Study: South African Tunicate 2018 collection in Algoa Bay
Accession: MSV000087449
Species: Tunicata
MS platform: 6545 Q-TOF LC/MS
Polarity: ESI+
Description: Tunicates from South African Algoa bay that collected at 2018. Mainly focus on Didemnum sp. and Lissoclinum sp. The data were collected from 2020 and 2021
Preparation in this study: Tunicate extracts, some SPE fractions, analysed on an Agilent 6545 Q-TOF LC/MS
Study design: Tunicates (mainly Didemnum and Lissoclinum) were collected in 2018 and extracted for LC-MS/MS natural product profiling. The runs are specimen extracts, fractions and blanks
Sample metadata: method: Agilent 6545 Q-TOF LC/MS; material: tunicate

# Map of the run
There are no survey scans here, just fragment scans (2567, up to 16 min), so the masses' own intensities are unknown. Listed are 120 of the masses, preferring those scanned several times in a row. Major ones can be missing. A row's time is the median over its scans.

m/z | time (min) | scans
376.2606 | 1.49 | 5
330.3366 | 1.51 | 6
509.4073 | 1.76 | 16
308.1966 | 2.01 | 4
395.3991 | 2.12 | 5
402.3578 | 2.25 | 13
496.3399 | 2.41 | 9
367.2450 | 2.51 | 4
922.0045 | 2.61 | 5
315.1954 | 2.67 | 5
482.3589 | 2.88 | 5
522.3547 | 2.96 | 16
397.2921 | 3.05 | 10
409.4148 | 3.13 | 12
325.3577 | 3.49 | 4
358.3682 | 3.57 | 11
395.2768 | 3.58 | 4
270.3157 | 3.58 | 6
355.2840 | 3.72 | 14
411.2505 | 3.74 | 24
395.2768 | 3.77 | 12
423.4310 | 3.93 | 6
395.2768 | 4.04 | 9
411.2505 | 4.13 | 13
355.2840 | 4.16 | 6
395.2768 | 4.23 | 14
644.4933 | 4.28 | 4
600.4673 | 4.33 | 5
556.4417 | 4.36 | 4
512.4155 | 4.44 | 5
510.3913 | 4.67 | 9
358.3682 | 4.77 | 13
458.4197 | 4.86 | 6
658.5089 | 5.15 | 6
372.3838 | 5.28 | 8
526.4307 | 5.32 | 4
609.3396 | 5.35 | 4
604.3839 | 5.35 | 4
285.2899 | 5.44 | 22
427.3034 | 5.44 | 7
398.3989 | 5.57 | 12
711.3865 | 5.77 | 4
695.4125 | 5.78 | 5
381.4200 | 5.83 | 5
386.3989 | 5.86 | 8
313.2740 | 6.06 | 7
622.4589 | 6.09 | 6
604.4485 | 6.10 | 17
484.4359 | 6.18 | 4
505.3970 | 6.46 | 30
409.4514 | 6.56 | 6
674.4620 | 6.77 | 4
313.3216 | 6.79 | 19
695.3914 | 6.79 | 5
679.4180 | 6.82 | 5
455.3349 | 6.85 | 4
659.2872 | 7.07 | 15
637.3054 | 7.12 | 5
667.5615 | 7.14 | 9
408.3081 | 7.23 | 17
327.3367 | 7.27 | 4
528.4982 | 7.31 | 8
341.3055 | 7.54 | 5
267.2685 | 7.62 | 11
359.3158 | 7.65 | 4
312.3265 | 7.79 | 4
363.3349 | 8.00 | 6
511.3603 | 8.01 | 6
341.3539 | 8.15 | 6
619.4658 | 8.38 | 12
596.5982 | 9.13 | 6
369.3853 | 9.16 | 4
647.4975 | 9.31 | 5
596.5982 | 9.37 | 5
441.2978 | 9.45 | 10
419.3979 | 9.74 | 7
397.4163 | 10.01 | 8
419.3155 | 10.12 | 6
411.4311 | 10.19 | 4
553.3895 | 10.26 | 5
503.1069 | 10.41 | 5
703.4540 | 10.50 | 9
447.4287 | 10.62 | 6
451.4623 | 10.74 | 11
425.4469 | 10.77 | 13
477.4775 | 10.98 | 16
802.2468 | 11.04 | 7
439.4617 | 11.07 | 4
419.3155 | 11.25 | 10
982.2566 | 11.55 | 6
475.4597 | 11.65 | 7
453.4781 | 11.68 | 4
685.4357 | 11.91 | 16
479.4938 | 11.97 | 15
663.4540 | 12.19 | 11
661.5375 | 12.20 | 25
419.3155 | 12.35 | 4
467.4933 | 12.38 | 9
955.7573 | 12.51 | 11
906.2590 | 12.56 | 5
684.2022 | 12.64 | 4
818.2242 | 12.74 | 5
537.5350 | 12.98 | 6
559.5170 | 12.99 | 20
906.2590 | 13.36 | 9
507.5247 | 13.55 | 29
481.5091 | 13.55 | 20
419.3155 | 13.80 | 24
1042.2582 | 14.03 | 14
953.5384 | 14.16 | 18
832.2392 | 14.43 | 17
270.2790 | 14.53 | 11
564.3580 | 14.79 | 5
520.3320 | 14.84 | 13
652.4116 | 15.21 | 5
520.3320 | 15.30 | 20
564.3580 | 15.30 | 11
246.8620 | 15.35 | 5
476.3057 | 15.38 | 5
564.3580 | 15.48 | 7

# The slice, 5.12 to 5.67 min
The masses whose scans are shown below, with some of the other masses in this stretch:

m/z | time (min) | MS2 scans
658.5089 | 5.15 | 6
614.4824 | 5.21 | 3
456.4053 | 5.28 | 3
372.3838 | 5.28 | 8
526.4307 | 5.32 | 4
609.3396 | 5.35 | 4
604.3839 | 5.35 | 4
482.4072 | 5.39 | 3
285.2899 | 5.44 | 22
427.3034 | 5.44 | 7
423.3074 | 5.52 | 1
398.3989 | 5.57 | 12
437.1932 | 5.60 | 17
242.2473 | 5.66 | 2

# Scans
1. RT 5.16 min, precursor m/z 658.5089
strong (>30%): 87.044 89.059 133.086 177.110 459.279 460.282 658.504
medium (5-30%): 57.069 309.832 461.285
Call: Ion C33H72NO11+, likely [M+NH4]+ of C33H68O11; structure open. Estimated probability 0.74. Likely class: Organooxygen compounds.
Assigned peaks: 57.069 C4H9+; 87.044 C4H7O2+; 89.059 C4H9O2+; 133.086 C6H13O3+; 459.279 C20H43O11+; 658.504 C33H72NO11+ precursor
Candidates for C33H68O11 [M+NH4]+, with the chance of each: 15% C13-Alcohol-10-ethoxylate, CCCCCCCCCCCCCOCCOCCOCCOCCOCCOCCOCCOCCOCCOCCO; 85% not listed

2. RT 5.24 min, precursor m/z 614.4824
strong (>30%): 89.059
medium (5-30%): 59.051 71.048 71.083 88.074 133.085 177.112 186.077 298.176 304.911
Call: Ion C31H68NO10+, likely [M+NH4]+ of C31H64O10; structure open. Estimated probability 1.00. Likely class: Organooxygen compounds.
Assigned peaks: 71.048 C4H7O+; 89.059 C4H9O2+; 133.085 C6H13O3+; 177.112 C8H17O4+; 298.176 C16H26O5+•
Candidates for C31H64O10 [M+NH4]+, with the chance of each: 46% CCCCCCCCCCCCCOCCOCCOCCOCCOCCOCCOCCOCCOCCO; 10% CCCCCCCCOCCOCCOCCOCCOCCOCCOCCOCCOCCOCCCCC; 9% CCCCCCCOCCOCCOCCOCCOCCOCCOCCOCCOCCOCCCCCC; 35% not listed

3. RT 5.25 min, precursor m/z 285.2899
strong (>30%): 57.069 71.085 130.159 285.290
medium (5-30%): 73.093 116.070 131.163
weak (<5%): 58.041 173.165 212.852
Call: Ion C17H37N2O+, likely [M+H]+ of C17H36N2O; structure open. Estimated probability 0.96. Likely class: Organic carbonic acids and derivatives.
Assigned peaks: 57.069 C4H9+; 71.085 C5H11+; 130.159 C8H20N+; 173.165 C9H21N2O+; 285.290 C17H37N2O+ precursor
Candidates for C17H36N2O [M+H]+, with the chance of each: 16% 1,3-dioctylurea, CCCCCCCCNC(=O)NCCCCCCCC; 84% not listed

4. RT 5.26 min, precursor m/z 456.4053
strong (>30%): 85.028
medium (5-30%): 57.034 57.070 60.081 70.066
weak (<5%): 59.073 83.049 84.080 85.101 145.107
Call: Composition C27H54NO4+; not identified further. Estimated probability 1.00. Likely class: Fatty Acyls.
Assigned peaks: 57.034 C3H5O+; 57.070 C4H9+; 60.081 C3H10N+; 70.066 C4H8N+; 83.049 C5H7O+; 84.080 C5H10N+; 85.028 C4H5O2+; 85.101 C6H13+

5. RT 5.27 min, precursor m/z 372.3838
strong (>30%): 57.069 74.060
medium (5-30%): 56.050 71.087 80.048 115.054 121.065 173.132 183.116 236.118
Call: Ion C23H50NO2+, likely [M+H]+ of C23H49NO2; structure open. Estimated probability 0.92.
Assigned peaks: 56.050 C3H6N+; 57.069 C4H9+; 74.060 C3H8NO+

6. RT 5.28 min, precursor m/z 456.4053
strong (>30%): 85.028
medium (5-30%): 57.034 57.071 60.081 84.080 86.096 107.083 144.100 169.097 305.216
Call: Composition C27H54NO4+; not identified further. Estimated probability 1.00. Likely class: Fatty Acyls.
Assigned peaks: 57.034 C3H5O+; 60.081 C3H10N+; 84.080 C5H10N+; 85.028 C4H5O2+; 86.096 C5H12N+

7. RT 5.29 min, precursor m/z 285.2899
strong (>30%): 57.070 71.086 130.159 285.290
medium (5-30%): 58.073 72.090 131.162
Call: Ion C17H37N2O+, likely [M+H]+ of C17H36N2O; structure open. Estimated probability 0.99. Likely class: Organic carbonic acids and derivatives.
Assigned peaks: 57.070 C4H9+; 71.086 C5H11+; 130.159 C8H20N+; 285.290 C17H37N2O+ precursor
Candidates for C17H36N2O [M+H]+, with the chance of each: 17% 1,3-dioctylurea, CCCCCCCCNC(=O)NCCCCCCCC; 83% not listed

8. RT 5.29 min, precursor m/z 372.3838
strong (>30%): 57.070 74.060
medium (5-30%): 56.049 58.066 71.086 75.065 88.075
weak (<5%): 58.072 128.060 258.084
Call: Ion C23H50NO2+, likely [M+H]+ of C23H49NO2; structure open. Estimated probability 0.94.
Assigned peaks: 56.049 C3H6N+; 57.070 C4H9+; 58.066 C3H8N+; 71.086 C5H11+; 74.060 C3H8NO+; 88.075 C4H10NO+

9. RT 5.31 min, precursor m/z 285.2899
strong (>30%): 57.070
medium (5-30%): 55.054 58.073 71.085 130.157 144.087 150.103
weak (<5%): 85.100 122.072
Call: Ion C17H37N2O+, likely [M+H]+ of C17H36N2O; structure open. Estimated probability 0.96.
Assigned peaks: 55.054 C4H7+; 57.070 C4H9+; 71.085 C5H11+

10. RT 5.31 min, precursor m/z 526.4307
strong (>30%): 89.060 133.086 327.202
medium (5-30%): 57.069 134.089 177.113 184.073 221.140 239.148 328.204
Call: Ion C27H60NO8+, likely [M+NH4]+ of C27H56O8; structure open. Estimated probability 0.97. Likely class: Organooxygen compounds.
Assigned peaks: 57.069 C4H9+; 239.148 C10H23O6+; 327.202 C14H31O8+
Candidates for C27H56O8 [M+NH4]+, with the chance of each: 19% CCCCCCCCCCCCCOCCOCCOCCOCCOCCOCCOCCO; 10% CCCCCCCCCCCC(C)OCCOCCOCCOCCOCCOCCOCCO (in silico); 71% not listed

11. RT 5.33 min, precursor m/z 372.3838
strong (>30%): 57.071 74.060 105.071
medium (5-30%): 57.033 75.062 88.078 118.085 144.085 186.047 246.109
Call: Ion C23H50NO2+, likely [M+H]+ of C23H49NO2; structure open. Estimated probability 0.91.
Assigned peaks: 57.033 C3H5O+; 57.071 C4H9+; 74.060 C3H8NO+; 118.085 C5H12NO2+

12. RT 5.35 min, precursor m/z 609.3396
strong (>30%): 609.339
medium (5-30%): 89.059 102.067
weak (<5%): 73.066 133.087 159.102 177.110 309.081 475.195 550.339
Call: Best ion formula, uncertain: C34H50NaO8+. A better scan would help confirm this.

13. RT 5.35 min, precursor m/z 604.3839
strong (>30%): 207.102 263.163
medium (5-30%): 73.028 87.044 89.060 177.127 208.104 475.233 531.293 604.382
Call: [M+NH4]+ of C34H50O8, probably Cc1cc(CCC(=O)OCCOCCOCCOC(=O)CCc2cc(C)c(O)c(C(C)(C)C)c2)cc(C(C)(C)C)c1O. Estimated probability 0.71. Likely class: Benzene and substituted derivatives.
Assigned peaks: 73.028 C3H5O2+; 87.044 C4H7O2+; 177.127 C12H17O+ from *Cc1cc(C)c(O)c(C(C)(C)C)c1; 207.102 C12H15O3+; 263.163 C16H23O3+ from *CCOC(=O)CCc1cc(C)c(O)c(C(C)(C)C)c1; 475.233 C26H35O8+; 531.293 C30H43O8+ (loss of C4H11N); 604.382 C34H54NO8+ precursor
Candidates for C34H50O8 [M+NH4]+, with the chance of each: 71% Cc1cc(CCC(=O)OCCOCCOCCOC(=O)CCc2cc(C)c(O)c(C(C)(C)C)c2)cc(C(C)(C)C)c1O; 5% Cc1cc(O)c(C(C)(C)C)cc1CCC(=O)OCCOCCOCCOC(=O)CCc1cc(C(C)(C)C)c(O)cc1C; 24% not listed

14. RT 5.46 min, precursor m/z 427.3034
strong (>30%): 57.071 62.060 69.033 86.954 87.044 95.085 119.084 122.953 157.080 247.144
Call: Best ion formula, uncertain: C22H44NaO6+. A better scan would help confirm this.

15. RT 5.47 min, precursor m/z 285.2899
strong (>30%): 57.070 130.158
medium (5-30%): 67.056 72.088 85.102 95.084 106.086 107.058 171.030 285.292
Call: Ion C17H37N2O+, likely [M+H]+ of C17H36N2O; structure open.

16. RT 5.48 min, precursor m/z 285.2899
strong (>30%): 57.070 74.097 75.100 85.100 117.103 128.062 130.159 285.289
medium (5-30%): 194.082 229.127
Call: Best ion formula, uncertain: C17H37N2O+. Estimated probability 0.78.
Assigned peaks: 57.070 C4H9+; 74.097 C4H12N+; 85.100 C6H13+; 130.159 C8H20N+; 285.289 C17H37N2O+ precursor
Candidates for C17H36N2O [M+H]+, with the chance of each: 11% 1-dodecyl-3-(2-methylpropyl)urea, CCCCCCCCCCCCNC(=O)NCC(C)C; 7% 1-butyl-3-dodecylurea, CCCCCCCCCCCCNC(=O)NCCCC; 3% hexadecylurea, CCCCCCCCCCCCCCCCNC(N)=O; 79% not listed

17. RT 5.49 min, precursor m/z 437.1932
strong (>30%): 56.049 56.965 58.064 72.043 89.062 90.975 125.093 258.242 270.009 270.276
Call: Best ion formula, uncertain: C24H30NaO6+. A better scan would help confirm this. Much of the strong signal is not assigned to this ion.

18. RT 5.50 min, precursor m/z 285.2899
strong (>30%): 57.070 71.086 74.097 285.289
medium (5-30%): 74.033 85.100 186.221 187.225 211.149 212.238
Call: Composition C17H37N2O+; not identified further. A better scan would help confirm this. Estimated probability 0.92.
Assigned peaks: 57.070 C4H9+; 71.086 C5H11+; 74.097 C4H12N+; 186.221 C12H28N+ (loss of C5H9NO); 212.238 C14H30N+ (loss of C3H7NO); 285.289 C17H37N2O+ precursor

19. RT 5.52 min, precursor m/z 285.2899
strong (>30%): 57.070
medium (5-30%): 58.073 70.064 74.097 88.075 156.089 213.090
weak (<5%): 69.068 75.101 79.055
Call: Tentatively 1,1,3,3-Tetrabutylurea, CCCCN(CCCC)C(O)=[N+](CCCC)CCCC (C17H36N2O, [M+H]+). A better scan would help confirm this. Estimated probability 0.54.
Assigned peaks: 57.070 C4H9+; 74.097 C4H12N+; 79.055 C6H7+; 88.075 C4H10NO+
Candidates, with the chance of each: 54% 1,1,3,3-Tetrabutylurea, CCCCN(CCCC)C(O)=[N+](CCCC)CCCC as [M+H]+; 4% 1,1-dibutyl-3-octylurea, CCCCCCCCNC(=O)N(CCCC)CCCC as [M+H]+; 42% not listed

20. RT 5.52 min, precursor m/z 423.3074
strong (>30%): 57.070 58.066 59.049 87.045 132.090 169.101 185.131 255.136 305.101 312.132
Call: Fragments with one fitting formula: 169.101 C13H13+, 59.049 C3H7O+, 58.066 C3H8N+, 57.070 C4H9+. Formula: undetermined. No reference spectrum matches.

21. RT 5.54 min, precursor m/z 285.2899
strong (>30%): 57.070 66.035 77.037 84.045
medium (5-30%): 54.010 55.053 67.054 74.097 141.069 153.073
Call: Ion C17H37N2O+, likely [M+H]+ of C17H36N2O; structure open. Estimated probability 0.93. Likely class: Organic carbonic acids and derivatives. A better scan would help confirm this.
Assigned peaks: 57.070 C4H9+; 66.035 C4H4N+; 67.054 C5H7+; 84.045 C4H6NO+
Candidates for C17H36N2O [M+H]+, with the chance of each: 17% 1-butyl-3-dodecylurea, CCCCCCCCCCCCNC(=O)NCCCC; 83% not listed

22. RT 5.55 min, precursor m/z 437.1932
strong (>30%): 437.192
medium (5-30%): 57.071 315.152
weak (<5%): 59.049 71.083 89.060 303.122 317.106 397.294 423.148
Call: Best ion formula, uncertain: C24H30NaO6+. A better scan would help confirm this.

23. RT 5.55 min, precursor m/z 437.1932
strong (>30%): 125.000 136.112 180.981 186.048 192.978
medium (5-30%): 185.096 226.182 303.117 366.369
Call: Best ion formula, uncertain: C24H30NaO6+. A better scan would help confirm this.

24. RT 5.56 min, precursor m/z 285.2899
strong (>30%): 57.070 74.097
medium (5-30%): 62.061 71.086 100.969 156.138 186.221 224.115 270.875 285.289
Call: Composition C17H37N2O+; not identified further. A better scan would help confirm this. Estimated probability 0.92.
Assigned peaks: 57.070 C4H9+; 62.061 C2H8NO+; 71.086 C5H11+; 74.097 C4H12N+; 156.138 C9H18NO+; 186.221 C12H28N+ (loss of C5H9NO); 285.289 C17H37N2O+ precursor

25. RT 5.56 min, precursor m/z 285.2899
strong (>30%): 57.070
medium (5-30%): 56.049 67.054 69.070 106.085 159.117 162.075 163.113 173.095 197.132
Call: Ion C17H37N2O+, likely [M+H]+ of C17H36N2O; structure open. Estimated probability 0.81.
Assigned peaks: 56.049 C3H6N+; 57.070 C4H9+; 67.054 C5H7+; 69.070 C5H9+

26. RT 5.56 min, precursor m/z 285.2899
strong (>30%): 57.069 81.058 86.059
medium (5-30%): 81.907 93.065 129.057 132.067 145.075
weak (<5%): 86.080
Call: Ion C17H37N2O+, likely [M+H]+ of C17H36N2O; structure open. Estimated probability 0.93. Likely class: Organic carbonic acids and derivatives. A better scan would help confirm this.
Assigned peaks: 57.069 C4H9+; 86.059 C4H8NO+
Candidates for C17H36N2O [M+H]+, with the chance of each: 17% 1-butyl-3-dodecylurea, CCCCCCCCCCCCNC(=O)NCCCC; 83% not listed

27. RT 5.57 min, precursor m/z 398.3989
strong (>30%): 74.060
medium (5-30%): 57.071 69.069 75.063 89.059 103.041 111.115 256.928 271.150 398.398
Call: Best ion formula, uncertain: C25H52NO2+. Estimated probability 0.57.
Assigned peaks: 74.060 C3H8NO+; 398.398 C25H52NO2+ precursor

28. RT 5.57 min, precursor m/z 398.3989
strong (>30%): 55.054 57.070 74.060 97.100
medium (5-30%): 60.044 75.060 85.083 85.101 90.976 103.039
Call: Best ion formula, uncertain: C25H52NO2+. Estimated probability 0.68.
Assigned peaks: 55.054 C4H7+; 57.070 C4H9+; 60.044 C2H6NO+; 74.060 C3H8NO+; 85.101 C6H13+; 97.100 C7H13+

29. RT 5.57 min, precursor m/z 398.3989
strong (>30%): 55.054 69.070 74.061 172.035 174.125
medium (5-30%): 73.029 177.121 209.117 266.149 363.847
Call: Best ion formula, uncertain: C25H52NO2+. A better scan would help confirm this.

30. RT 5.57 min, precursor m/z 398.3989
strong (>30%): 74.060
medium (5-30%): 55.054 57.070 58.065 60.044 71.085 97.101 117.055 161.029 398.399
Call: Best ion formula, uncertain: C25H52NO2+. Estimated probability 0.86.
Assigned peaks: 55.054 C4H7+; 57.070 C4H9+; 58.065 C3H8N+; 60.044 C2H6NO+; 71.085 C5H11+; 74.060 C3H8NO+; 97.101 C7H13+; 398.399 C25H52NO2+ precursor

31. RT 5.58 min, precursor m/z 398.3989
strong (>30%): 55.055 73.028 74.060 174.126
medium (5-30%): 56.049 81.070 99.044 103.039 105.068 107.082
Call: Best ion formula, uncertain: C25H52NO2+. Estimated probability 0.55.
Assigned peaks: 55.055 C4H7+; 56.049 C3H6N+; 73.028 C3H5O2+; 74.060 C3H8NO+; 81.070 C6H9+; 99.044 C5H7O2+

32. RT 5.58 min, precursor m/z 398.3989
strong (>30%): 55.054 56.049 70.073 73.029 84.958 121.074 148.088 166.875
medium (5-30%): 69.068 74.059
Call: Best ion formula, uncertain: C25H52NO2+.

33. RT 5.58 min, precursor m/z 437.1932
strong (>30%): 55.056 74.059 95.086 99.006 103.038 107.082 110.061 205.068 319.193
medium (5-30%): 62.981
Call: Best ion formula, uncertain: C24H30NaO6+. A better scan would help confirm this.

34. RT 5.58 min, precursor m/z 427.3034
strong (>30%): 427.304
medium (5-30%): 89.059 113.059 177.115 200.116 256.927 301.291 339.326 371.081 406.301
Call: Best ion formula, uncertain: C22H44NaO6+. A better scan would help confirm this.

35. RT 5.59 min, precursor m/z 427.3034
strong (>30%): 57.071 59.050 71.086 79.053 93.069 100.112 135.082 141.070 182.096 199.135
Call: Best ion formula, uncertain: C22H44NaO6+. A better scan would help confirm this.

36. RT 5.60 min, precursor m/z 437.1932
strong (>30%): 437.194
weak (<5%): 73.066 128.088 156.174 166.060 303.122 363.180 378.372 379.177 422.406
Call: Best ion formula, uncertain: C24H30NaO6+. A better scan would help confirm this.

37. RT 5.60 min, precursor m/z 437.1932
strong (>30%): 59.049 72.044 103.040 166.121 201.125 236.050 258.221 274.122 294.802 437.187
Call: Fragments with one fitting formula: 72.044 C3H6NO+, 59.049 C3H7O+. Formula: undetermined. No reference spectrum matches.

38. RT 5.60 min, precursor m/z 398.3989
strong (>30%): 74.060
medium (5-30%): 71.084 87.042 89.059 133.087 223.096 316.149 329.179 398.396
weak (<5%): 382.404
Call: Best ion formula, uncertain: C25H52NO2+. Estimated probability 0.70.
Assigned peaks: 74.060 C3H8NO+; 398.396 C25H52NO2+ precursor
Candidates for C25H51NO2 [M+H]+, with the chance of each: 7% 4-hexadecoxy-1-hydroxy-2,2,6,6-tetramethylpiperidine, CCCCCCCCCCCCCCCCOC1CC(C)(C)N(O)C(C)(C)C1; 4% 2-[docos-1-enyl(methyl)amino]ethane-1,1-diol, CCCCCCCCCCCCCCCCCCCCC=CN(C)CC(O)O; 3% 3-hexadecyl-1-hydroxy-2,2,6,6-tetramethylpiperidin-4-ol, CCCCCCCCCCCCCCCCC1C(O)CC(C)(C)N(O)C1(C)C; 86% not listed

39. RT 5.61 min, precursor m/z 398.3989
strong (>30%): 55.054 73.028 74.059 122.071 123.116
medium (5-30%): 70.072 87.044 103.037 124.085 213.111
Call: Best ion formula, uncertain: C25H52NO2+. Estimated probability 0.59.
Assigned peaks: 55.054 C4H7+; 73.028 C3H5O2+; 74.059 C3H8NO+; 87.044 C4H7O2+; 123.116 C9H15+

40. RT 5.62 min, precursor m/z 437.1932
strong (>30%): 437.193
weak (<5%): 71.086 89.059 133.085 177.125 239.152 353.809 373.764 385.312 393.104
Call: Best ion formula, uncertain: C24H30NaO6+. A better scan would help confirm this.

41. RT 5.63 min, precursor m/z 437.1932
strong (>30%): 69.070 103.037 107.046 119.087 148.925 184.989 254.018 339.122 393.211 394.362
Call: Best ion formula, uncertain: C24H30NaO6+. A better scan would help confirm this. Much of the strong signal is not assigned to this ion.

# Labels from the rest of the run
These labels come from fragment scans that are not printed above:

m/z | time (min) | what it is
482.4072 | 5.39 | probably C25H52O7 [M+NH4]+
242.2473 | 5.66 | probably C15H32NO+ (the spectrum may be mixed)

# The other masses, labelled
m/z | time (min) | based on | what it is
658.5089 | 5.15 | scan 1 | probably C33H68O11 [M+NH4]+
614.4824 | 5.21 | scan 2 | probably C31H64O10 [M+NH4]+
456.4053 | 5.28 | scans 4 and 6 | C27H54NO4+
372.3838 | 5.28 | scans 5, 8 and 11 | probably C23H49NO2 [M+H]+
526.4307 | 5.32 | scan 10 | probably C27H56O8 [M+NH4]+
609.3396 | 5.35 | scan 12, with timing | probably [M+Na]+ of the molecule that gives 604.3839 (C34H50O8), usually a lab contaminant
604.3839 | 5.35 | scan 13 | likely Cc1cc(CCC(=O)OCCOCCOCCOC(=O)CCc2cc(C)c(O)c(C(C)(C)C)c2)cc(C(C)(C)C)c1O, C34H50O8 [M+NH4]+, usually a lab contaminant
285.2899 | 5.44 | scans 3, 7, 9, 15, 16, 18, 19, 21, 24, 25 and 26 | tentatively 1,1,3,3-Tetrabutylurea, C17H36N2O [M+H]+, usually a lab contaminant
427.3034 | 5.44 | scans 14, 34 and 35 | tentatively C22H44NaO6+
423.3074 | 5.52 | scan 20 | unknown
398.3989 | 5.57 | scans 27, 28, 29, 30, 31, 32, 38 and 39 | tentatively C25H52NO2+
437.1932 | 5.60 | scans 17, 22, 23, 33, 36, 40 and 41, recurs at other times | tentatively C24H30NaO6+ (the spectrum may be mixed) (perhaps background, or a peak's tail)

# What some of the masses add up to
- At 5.35 min, 2 masses probably come from one molecule, likely Cc1cc(CCC(=O)OCCOCCOCCOC(=O)CCc2cc(C)c(O)c(C(C)(C)C)c2)cc(C(C)(C)C)c1O (C34H50O8), usually a lab contaminant: 604.3839 [M+NH4]+ and 609.3396 [M+Na]+.